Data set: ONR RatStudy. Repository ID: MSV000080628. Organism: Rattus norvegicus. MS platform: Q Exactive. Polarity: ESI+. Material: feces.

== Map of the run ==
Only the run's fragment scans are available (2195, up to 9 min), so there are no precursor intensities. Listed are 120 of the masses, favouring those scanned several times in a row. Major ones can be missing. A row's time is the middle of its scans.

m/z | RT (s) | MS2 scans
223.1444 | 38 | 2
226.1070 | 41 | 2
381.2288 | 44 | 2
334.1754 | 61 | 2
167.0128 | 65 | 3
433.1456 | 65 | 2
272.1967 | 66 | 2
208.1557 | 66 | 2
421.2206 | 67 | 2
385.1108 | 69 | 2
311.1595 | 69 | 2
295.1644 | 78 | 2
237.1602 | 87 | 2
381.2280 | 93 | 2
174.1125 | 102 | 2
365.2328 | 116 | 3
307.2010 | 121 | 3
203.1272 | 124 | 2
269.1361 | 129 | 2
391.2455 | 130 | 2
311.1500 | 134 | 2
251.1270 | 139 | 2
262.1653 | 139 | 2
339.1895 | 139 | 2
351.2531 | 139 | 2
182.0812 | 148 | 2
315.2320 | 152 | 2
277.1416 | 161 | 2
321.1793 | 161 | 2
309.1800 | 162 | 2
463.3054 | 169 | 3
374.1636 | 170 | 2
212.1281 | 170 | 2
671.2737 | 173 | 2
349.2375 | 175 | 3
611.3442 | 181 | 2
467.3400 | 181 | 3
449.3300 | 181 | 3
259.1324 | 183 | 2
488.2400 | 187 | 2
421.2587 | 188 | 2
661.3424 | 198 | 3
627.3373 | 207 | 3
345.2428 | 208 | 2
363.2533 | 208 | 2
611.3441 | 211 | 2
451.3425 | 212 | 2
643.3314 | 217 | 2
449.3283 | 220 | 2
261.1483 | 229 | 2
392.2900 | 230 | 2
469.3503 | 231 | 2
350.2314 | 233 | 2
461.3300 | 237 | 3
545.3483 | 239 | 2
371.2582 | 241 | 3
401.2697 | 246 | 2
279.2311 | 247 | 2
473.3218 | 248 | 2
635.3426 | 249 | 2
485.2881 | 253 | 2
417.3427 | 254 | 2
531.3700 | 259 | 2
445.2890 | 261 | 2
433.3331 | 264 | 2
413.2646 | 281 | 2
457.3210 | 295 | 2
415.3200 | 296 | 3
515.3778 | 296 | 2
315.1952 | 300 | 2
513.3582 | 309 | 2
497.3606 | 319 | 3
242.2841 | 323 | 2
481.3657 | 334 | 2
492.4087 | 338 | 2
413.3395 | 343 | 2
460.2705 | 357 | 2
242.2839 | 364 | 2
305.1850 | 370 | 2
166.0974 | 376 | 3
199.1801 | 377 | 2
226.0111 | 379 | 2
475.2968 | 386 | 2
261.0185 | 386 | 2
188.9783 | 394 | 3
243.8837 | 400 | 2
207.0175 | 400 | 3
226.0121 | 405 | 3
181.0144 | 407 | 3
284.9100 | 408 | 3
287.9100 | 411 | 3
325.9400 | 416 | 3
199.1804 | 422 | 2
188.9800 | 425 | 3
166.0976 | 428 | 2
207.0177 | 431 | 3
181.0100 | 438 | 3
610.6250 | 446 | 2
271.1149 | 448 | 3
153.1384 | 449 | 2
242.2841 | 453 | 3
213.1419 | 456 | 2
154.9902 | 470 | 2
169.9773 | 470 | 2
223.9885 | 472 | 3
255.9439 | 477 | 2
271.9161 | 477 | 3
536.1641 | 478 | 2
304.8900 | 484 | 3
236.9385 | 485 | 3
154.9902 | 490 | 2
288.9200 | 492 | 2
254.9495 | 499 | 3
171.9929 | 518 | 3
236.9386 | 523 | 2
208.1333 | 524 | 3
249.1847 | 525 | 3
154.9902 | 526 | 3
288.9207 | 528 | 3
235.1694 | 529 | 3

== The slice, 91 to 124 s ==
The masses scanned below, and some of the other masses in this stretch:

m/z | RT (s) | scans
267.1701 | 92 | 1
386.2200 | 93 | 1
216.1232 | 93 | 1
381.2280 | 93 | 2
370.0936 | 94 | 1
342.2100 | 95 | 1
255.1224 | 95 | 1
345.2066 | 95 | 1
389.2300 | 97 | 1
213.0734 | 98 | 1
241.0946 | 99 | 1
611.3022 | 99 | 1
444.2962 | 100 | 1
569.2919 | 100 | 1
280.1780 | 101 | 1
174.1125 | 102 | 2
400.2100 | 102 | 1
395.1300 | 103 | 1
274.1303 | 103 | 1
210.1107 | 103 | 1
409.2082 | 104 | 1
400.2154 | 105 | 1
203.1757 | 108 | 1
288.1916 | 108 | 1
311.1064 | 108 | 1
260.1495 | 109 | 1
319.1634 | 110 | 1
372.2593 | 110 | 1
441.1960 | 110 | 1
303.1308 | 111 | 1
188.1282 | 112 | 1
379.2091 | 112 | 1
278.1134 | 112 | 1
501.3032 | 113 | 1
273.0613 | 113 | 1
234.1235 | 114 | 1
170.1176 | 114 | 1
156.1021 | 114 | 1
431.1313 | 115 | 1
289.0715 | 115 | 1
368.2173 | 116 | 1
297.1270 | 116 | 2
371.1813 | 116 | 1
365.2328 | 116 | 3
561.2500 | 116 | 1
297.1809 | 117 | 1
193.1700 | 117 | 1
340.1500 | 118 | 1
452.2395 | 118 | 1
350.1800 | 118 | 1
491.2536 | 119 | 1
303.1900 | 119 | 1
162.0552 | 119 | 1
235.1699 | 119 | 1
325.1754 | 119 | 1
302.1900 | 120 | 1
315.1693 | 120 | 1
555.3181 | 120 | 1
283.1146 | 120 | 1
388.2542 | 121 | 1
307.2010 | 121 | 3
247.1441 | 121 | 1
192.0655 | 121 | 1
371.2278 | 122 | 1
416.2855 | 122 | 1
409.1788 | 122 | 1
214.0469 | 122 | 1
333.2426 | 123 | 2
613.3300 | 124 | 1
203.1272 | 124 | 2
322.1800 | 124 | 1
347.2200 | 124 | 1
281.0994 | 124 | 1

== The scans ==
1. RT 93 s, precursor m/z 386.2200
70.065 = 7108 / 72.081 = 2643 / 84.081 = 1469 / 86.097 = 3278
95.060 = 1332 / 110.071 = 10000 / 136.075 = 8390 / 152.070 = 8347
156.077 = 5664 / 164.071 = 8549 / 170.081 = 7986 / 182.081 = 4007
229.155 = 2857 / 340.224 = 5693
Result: Small ions: 95.060 C5H7N2+, 86.097 C5H12N+, 84.081 C5H10N+, 72.081 C4H10N+, 70.065 C4H8N+. No formula scored well. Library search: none.

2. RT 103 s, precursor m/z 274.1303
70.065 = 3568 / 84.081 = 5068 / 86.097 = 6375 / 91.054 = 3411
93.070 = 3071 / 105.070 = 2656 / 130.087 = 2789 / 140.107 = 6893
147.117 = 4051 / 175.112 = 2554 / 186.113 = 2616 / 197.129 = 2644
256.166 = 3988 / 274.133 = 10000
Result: Small ions: 105.070 C8H9+, 93.070 C7H9+, 91.054 C7H7+, 86.097 C5H12N+, 84.081 C5H10N+, 70.065 C4H8N+. Formula candidates: C12H20NO6+ 0.12. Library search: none.

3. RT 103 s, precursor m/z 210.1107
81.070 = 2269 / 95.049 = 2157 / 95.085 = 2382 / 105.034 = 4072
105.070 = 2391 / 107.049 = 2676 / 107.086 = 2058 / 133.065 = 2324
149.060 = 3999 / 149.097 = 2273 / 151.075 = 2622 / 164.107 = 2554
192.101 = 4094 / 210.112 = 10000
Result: Ion C11H16NO3+, likely [M+H]+ of C11H15NO3; structure open. This scan alone may not settle the call. (p = 0.80).
Possible structures for C11H15NO3 [M+H]+ (probability):
  CCC1C2=CCCN3C(=O)OC(C1O)C23, p=0.33
  5-cyclopentyl-1-hydroxy-2H-pyridine-2-carboxylic acid, O=C(O)C1C=CC(C2CCCC2)=CN1O, p=0.03
  other, p=0.64
Peak formulas, by exact mass:
  81.070: C6H9+
  95.049: C6H7O+
  95.085: C7H11+
  105.034: C7H5O+
  105.070: C8H9+
  107.049: C7H7O+
  107.086: C8H11+
  133.065: C9H9O+ (loss of C2H7NO2)
  149.060: C9H9O2+ (loss of C2H7NO)
  149.097: C10H13O+ (loss of CH3NO2)
  151.075: C9H11O2+ (loss of C2H5NO)
  164.107: C10H14NO+ (loss of CH2O2)
  192.101: C11H14NO2+ (loss of H2O)
  210.112: precursor

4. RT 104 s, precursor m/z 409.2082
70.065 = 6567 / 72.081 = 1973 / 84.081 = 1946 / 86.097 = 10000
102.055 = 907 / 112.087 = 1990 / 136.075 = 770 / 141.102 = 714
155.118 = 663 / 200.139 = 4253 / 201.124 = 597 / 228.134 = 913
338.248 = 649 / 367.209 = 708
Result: Tentatively Asn-Ile-Tyr, CCC(C)C(NC(=O)C(N)CC(N)=O)C(=O)NC(Cc1ccc(O)cc1)C(=O)O or a related isomer (C19H28N4O6, [M+H]+). (p = 0.52).
Possible structures for C19H28N4O6 [M+H]+ (probability):
  Asn-Ile-Tyr, CCC(C)C(NC(=O)C(N)CC(N)=O)C(=O)NC(Cc1ccc(O)cc1)C(=O)O, p=0.17
  Asn-Leu-Tyr, CC(C)CC(NC(=O)C(N)CC(N)=O)C(=O)NC(Cc1ccc(O)cc1)C(=O)O, p=0.04
  Ile-Asn-Tyr, CCC(C)C(N)C(=O)NC(CC(N)=O)C(=O)NC(Cc1ccc(O)cc1)C(=O)O, p=0.04
  other, p=0.75
Peak formulas, by exact mass:
  70.065: C4H8N+
  72.081: C4H10N+
  84.081: C5H10N+
  86.097: C5H12N+
  102.055: C4H8NO2+
  112.087: C5H10N3+
  136.075: C8H10NO+
  141.102: C7H13N2O+
  155.118: C8H15N2O+
  200.139: C9H18N3O2+
  201.124: C9H17N2O3+
  228.134: C10H18N3O3+

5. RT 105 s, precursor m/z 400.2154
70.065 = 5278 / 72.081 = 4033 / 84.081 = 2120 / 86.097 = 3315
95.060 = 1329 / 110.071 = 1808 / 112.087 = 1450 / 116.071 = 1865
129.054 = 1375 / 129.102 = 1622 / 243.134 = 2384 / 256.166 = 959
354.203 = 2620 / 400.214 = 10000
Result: Small ions: 116.071 C5H10NO2+, 95.060 C5H7N2+, 86.097 C5H12N+, 84.081 C5H10N+, 72.081 C4H10N+, 70.065 C4H8N+. No formula scored well. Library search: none.

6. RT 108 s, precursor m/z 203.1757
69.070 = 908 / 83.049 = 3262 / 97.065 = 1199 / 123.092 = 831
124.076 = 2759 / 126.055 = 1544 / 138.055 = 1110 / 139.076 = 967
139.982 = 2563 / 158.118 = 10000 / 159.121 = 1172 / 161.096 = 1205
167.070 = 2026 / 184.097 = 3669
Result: Composition C10H23N2O2+; not identified further.

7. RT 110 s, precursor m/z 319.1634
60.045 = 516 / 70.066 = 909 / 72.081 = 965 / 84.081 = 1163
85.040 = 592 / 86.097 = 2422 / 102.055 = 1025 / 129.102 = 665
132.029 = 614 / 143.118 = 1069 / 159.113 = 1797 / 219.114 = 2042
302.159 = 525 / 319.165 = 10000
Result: Ion formula probably C15H24N2NaO4+. Another ion of the same compound would help confirm this. (p = 0.83).
Peak formulas, by exact mass:
  60.045: C2H6NO+
  70.066: C4H8N+
  72.081: C4H10N+
  84.081: C5H10N+
  85.040: C3H5N2O+
  86.097: C5H12N+
  102.055: C4H8NO2+
  129.102: C6H13N2O+
  132.029: C4H6NO4+
  143.118: C7H15N2O+
  159.113: C7H15N2O2+
  219.114: C12H15N2O2+
  302.159: C15H23N2NaO3+•
  319.165: precursor

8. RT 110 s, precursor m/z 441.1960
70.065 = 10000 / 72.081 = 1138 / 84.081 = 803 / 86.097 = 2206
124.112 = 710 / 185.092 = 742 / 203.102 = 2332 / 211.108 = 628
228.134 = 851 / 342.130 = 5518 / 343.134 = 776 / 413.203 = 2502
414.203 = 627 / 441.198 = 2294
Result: Losses from the precursor: CO to 413.203. Small ions: 124.112 C8H14N+, 86.097 C5H12N+, 84.081 C5H10N+, 72.081 C4H10N+, 70.065 C4H8N+. Formula candidates: C19H29N4O8+ 0.09. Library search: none.

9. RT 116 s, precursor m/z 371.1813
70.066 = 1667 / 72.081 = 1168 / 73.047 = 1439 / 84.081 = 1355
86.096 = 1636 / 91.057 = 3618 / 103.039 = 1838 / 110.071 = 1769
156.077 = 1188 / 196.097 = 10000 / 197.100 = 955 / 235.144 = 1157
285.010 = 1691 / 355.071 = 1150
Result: Small ions: 103.039 C4H7O3+, 86.096 C5H12N+, 84.081 C5H10N+, 72.081 C4H10N+, 70.066 C4H8N+. No formula scored well. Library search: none.

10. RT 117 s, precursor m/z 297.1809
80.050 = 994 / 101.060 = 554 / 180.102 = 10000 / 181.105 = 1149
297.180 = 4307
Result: Ion formula probably C15H25N2O4+. This scan alone may not settle the call. (p = 0.69).
Peak formulas, by exact mass:
  80.050: C5H6N+
  101.060: C5H9O2+
  180.102: C10H14NO2+
  297.180: precursor

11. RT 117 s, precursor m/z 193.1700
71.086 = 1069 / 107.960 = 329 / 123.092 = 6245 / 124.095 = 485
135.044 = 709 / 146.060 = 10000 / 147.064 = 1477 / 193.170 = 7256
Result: Composition C12H21N2+; not identified further.

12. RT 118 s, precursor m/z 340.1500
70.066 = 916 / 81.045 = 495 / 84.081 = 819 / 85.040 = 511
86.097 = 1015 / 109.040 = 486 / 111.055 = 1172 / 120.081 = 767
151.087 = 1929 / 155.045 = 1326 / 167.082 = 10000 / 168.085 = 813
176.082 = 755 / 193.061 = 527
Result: Ion C15H22N3O6+, likely [M+H]+ of C15H21N3O6; structure open. (p = 0.78).
Peak formulas, by exact mass:
  70.066: C4H8N+
  81.045: C4H5N2+
  84.081: C5H10N+
  85.040: C3H5N2O+
  86.097: C5H12N+
  109.040: C5H5N2O+
  111.055: C5H7N2O+
  120.081: C8H10N+
  151.087: C8H11N2O+
  155.045: C6H7N2O3+
  167.082: C8H11N2O2+
  176.082: C9H10N3O+
  193.061: C9H9N2O3+

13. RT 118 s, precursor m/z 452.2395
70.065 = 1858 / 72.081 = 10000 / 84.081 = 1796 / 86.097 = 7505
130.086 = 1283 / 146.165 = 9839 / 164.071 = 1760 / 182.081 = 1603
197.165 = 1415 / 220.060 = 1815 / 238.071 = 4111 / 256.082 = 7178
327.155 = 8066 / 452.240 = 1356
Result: Small ions: 146.165 C7H20N3+, 86.097 C5H12N+, 84.081 C5H10N+, 72.081 C4H10N+, 70.065 C4H8N+. Formula candidates: C22H34N3O7+ 0.48. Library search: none.

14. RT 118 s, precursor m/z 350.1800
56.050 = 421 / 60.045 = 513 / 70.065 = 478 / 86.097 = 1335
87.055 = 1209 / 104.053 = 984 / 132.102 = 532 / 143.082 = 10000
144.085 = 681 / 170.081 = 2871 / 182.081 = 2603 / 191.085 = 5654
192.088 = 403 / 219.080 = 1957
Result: Small ions: 87.055 C3H7N2O+, 86.097 C5H12N+, 60.045 C2H6NO+. No formula scored well. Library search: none.

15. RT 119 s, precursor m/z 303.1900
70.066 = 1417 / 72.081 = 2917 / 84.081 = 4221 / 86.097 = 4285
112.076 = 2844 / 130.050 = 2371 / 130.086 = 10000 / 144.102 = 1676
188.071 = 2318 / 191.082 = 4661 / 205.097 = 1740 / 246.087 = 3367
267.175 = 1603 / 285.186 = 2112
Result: Small ions: 130.050 C5H8NO3+, 86.097 C5H12N+, 84.081 C5H10N+, 72.081 C4H10N+, 70.066 C4H8N+. No formula scored well. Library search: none.

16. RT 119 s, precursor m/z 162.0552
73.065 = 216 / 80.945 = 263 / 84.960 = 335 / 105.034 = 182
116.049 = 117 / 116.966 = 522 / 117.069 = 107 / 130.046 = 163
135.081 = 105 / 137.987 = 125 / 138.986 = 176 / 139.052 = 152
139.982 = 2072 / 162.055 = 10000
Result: Ion formula probably C9H8NO2+. This scan alone may not settle the call.

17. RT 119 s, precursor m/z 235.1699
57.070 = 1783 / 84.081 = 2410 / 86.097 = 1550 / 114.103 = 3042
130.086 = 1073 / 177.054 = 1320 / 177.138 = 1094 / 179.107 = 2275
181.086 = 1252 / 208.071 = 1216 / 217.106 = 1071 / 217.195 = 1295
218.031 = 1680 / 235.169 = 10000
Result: Losses from the precursor: C4H8 to 179.107. Small ions: 86.097 C5H12N+, 84.081 C5H10N+, 57.070 C4H9+. No formula scored well. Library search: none.

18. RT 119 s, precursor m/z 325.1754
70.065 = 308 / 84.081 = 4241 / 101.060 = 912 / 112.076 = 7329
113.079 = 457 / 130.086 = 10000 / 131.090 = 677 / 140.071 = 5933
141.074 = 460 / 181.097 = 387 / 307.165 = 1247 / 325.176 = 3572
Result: Ion formula probably C16H25N2O5+. (p = 0.63).
Peak formulas, by exact mass:
  84.081: C5H10N+
  101.060: C5H9O2+
  112.076: C6H10NO+
  130.086: C6H12NO2+
  140.071: C7H10NO2+
  307.165: C16H23N2O4+ (loss of H2O)
  325.176: precursor

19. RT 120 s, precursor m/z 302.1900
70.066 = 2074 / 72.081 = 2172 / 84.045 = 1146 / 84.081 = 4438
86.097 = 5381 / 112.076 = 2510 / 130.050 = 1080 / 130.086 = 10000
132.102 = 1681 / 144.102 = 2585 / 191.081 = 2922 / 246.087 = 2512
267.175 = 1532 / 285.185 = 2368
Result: Small ions: 86.097 C5H12N+, 84.081 C5H10N+, 84.045 C4H6NO+, 72.081 C4H10N+, 70.066 C4H8N+. No formula scored well. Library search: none.

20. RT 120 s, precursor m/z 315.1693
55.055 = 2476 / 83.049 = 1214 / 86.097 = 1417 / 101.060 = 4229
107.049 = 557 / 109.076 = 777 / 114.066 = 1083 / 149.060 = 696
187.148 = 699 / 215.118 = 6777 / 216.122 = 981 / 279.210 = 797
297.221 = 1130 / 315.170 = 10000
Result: Small ions: 109.076 C6H9N2+, 86.097 C5H12N+, 55.055 C4H7+. Formula candidates: C18H23N2O3+ 0.11. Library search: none.

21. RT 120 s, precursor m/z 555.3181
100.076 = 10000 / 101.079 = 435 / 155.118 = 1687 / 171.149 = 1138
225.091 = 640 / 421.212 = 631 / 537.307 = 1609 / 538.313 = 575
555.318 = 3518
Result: Ion formula probably C30H43N4O6+. This scan alone may not settle the call. (p = 0.68).
Peak formulas, by exact mass:
  100.076: C5H10NO+
  155.118: C8H15N2O+
  171.149: C9H19N2O+
  225.091: C15H13O2+
  421.212: C25H29N2O4+
  537.307: C30H41N4O5+ (loss of H2O)
  555.318: precursor

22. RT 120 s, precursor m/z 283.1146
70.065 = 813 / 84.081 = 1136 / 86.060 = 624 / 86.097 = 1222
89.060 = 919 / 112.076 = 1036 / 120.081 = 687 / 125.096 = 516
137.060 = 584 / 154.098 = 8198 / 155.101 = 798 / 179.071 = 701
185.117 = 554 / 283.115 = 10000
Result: Small ions: 120.081 C8H10N+, 89.060 C4H9O2+, 86.060 C4H8NO+, 70.065 C4H8N+. No formula scored well. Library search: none.

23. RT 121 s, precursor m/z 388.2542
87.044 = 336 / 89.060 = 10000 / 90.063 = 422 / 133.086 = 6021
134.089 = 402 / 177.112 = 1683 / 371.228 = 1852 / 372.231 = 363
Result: Likely Octaethylene glycol, OCCOCCOCCOCCOCCOCCOCCOCCO (C16H34O9, [M+NH4]+). (p = 0.90). Likely class: Organooxygen compounds.
Possible structures for C16H34O9 [M+NH4]+ (probability):
  Octaethylene glycol, OCCOCCOCCOCCOCCOCCOCCOCCO, p=0.90
  other, p=0.10
Peak formulas, by exact mass:
  89.060: C4H9O2+ (piece *CCOCCO)
  133.086: C6H13O3+ (piece *CCOCCOCCO)
  177.112: C8H17O4+ (piece *CCOCCOCCOCCO)
  371.228: C16H35O9+ (loss of NH3)

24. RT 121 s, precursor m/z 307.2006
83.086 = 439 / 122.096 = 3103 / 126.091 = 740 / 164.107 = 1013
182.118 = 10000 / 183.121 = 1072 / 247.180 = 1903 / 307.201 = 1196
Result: Ion formula probably C17H27N2O3+. (p = 0.51).
Peak formulas, by exact mass:
  83.086: C6H11+
  122.096: C8H12N+
  126.091: C7H12NO+
  164.107: C10H14NO+
  182.118: C10H16NO2+
  247.180: C15H23N2O+ (loss of C2H4O2)
  307.201: precursor

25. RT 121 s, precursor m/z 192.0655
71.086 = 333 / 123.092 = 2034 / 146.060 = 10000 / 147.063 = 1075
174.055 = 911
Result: Ion C10H10NO3+, likely [M+H]+ of C10H9NO3; structure open. This scan alone may not settle the call. (p = 0.85).
Possible structures for C10H9NO3 [M+H]+ (probability):
  5-hydroxyindole-3-acetic acid, O=C(O)Cc1c[nH]c2ccc(O)cc12, p=0.24
  5-oxo-4,6-dihydro-1H-quinoline-2-carboxylic acid, O=C(O)C1=CCC2=C(C=CCC2=O)N1, p=0.04
  other, p=0.72
Peak formulas, by exact mass:
  146.060: C9H8NO+ (loss of CH2O2)
  174.055: C10H8NO2+ (loss of H2O)

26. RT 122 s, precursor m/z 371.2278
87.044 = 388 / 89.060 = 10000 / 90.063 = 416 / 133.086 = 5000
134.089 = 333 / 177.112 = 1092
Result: Appears at about the same time as scan 23, and together they fit one molecule, C16H34O9, as [M+NH4]+ there and [M+H]+ here. [M+H]+ of C16H34O9: Octaethylene glycol, OCCOCCOCCOCCOCCOCCOCCOCCO. (p = 0.92).
Possible structures for C16H34O9 [M+H]+ (probability):
  Octaethylene glycol, OCCOCCOCCOCCOCCOCCOCCOCCO, p=0.92
  other, p=0.08
Peak formulas, by exact mass:
  89.060: C4H9O2+ (piece *CCOCCO)
  133.086: C6H13O3+ (piece *CCOCCOCCO)
  177.112: C8H17O4+ (piece *CCOCCOCCOCCO)

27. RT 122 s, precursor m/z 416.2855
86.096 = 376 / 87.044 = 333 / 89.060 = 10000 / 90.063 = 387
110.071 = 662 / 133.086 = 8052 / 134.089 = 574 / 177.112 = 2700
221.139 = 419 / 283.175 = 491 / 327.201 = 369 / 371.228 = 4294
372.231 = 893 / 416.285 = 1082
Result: Ion C18H42NO9+, likely [M+NH4]+ of C18H38O9; structure open. (p = 0.84).
Possible structures for C18H38O9 [M+NH4]+ (probability):
  3,6,9,12,15,18,21,24-octaoxahexacosan-1-ol, CCOCCOCCOCCOCCOCCOCCOCCOCCO, p=0.41
  other, p=0.59
Peak formulas, by exact mass:
  89.060: C4H9O2+
  133.086: C6H13O3+
  177.112: C8H17O4+
  221.139: C10H21O5+
  283.175: C12H27O7+
  371.228: C16H35O9+ (loss of C2H7N)
  416.285: precursor

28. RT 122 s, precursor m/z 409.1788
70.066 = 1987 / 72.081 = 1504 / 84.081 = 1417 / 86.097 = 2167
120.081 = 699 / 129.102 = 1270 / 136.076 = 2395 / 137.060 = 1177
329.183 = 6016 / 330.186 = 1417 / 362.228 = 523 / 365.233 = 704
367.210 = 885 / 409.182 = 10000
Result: Small ions: 120.081 C8H10N+, 86.097 C5H12N+, 84.081 C5H10N+, 72.081 C4H10N+, 70.066 C4H8N+. Formula candidates: C20H29N2O5S+ 0.18. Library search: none.

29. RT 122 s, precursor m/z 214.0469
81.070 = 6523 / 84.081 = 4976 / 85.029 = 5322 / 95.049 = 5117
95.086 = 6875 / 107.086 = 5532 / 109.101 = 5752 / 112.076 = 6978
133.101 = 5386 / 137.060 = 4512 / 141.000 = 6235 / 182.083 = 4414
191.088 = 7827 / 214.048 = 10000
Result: Comes out with scan 25, and the two masses fit one molecule, C10H9NO3, as [M+H]+ there and [M+Na]+ here. The ion is then C10H9NNaO3+.

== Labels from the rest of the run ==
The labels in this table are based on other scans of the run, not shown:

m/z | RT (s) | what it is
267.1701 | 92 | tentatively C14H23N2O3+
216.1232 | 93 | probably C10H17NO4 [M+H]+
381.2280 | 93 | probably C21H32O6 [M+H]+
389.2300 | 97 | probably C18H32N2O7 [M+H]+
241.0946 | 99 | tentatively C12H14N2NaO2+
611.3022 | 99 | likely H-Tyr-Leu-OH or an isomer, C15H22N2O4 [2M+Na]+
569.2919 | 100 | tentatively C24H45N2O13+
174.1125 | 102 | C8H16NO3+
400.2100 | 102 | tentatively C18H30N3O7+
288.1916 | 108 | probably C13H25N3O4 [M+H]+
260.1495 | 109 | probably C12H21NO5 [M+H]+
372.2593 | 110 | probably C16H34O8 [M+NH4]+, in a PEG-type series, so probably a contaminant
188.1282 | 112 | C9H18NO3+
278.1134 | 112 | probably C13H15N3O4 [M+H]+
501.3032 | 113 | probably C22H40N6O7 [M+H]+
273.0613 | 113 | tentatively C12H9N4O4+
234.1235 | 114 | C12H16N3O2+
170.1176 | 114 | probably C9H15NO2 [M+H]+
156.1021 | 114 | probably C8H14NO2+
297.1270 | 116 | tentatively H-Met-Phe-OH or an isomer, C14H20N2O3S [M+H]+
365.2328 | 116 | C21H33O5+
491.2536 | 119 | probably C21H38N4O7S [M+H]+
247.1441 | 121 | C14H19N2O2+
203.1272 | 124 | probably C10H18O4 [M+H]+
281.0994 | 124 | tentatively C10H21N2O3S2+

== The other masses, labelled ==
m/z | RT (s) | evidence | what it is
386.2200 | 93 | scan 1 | unlabelled
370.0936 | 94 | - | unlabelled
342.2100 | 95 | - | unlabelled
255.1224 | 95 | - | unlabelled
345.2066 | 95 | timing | probably [M+H-2H2O]+ of the molecule that gives 381.2280 (C21H32O6)
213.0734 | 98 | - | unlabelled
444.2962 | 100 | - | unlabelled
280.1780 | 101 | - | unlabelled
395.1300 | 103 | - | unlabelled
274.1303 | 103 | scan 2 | unlabelled
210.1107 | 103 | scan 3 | probably C11H15NO3 [M+H]+
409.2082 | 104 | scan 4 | tentatively Asn-Ile-Tyr or an isomer, C19H28N4O6 [M+H]+
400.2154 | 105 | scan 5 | unlabelled
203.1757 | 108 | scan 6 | probably C10H23N2O2+
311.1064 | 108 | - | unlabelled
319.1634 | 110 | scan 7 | tentatively C15H24N2NaO4+
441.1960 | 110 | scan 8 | unlabelled
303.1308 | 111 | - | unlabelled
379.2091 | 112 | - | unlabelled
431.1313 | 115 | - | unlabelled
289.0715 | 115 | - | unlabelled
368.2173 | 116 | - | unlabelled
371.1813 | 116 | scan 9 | unlabelled
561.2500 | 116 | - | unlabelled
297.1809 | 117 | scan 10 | tentatively C15H25N2O4+
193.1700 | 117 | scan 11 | probably C12H21N2+
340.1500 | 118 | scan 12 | probably C15H21N3O6 [M+H]+
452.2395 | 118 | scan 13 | unlabelled
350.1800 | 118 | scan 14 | unlabelled
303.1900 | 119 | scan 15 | unlabelled
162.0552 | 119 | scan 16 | tentatively C9H8NO2+
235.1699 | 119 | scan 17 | unlabelled
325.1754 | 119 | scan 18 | tentatively C16H25N2O5+
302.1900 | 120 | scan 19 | unlabelled
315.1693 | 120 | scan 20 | unlabelled
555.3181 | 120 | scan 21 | tentatively C30H43N4O6+
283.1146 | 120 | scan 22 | unlabelled
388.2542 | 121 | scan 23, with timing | probably [M+NH4]+ of the molecule that gives 371.2278 (Octaethylene glycol), usually a lab contaminant
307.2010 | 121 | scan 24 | tentatively C17H27N2O3+
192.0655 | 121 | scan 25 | probably C10H9NO3 [M+H]+
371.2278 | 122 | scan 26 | Octaethylene glycol, C16H34O9 [M+H]+, usually a lab contaminant
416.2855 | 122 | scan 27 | probably C18H38O9 [M+NH4]+, in a PEG-type series, so probably a contaminant
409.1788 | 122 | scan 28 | unlabelled
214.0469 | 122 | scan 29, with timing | probably [M+Na]+ of the molecule that gives 192.0655 (C10H9NO3)
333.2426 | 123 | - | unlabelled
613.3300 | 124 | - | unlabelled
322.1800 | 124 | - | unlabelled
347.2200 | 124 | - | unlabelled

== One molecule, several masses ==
- At 93 s, 2 masses probably come from one molecule, C21H32O6: 381.2280 [M+H]+ and 345.2066 [M+H-2H2O]+.
- At 121 s, 2 masses probably come from one molecule, C10H9NO3: 192.0655 [M+H]+ and 214.0469 [M+Na]+.
- At 122 s, 2 masses probably come from one molecule, Octaethylene glycol (C16H34O9), usually a lab contaminant: 371.2278 [M+H]+ and 388.2542 [M+NH4]+.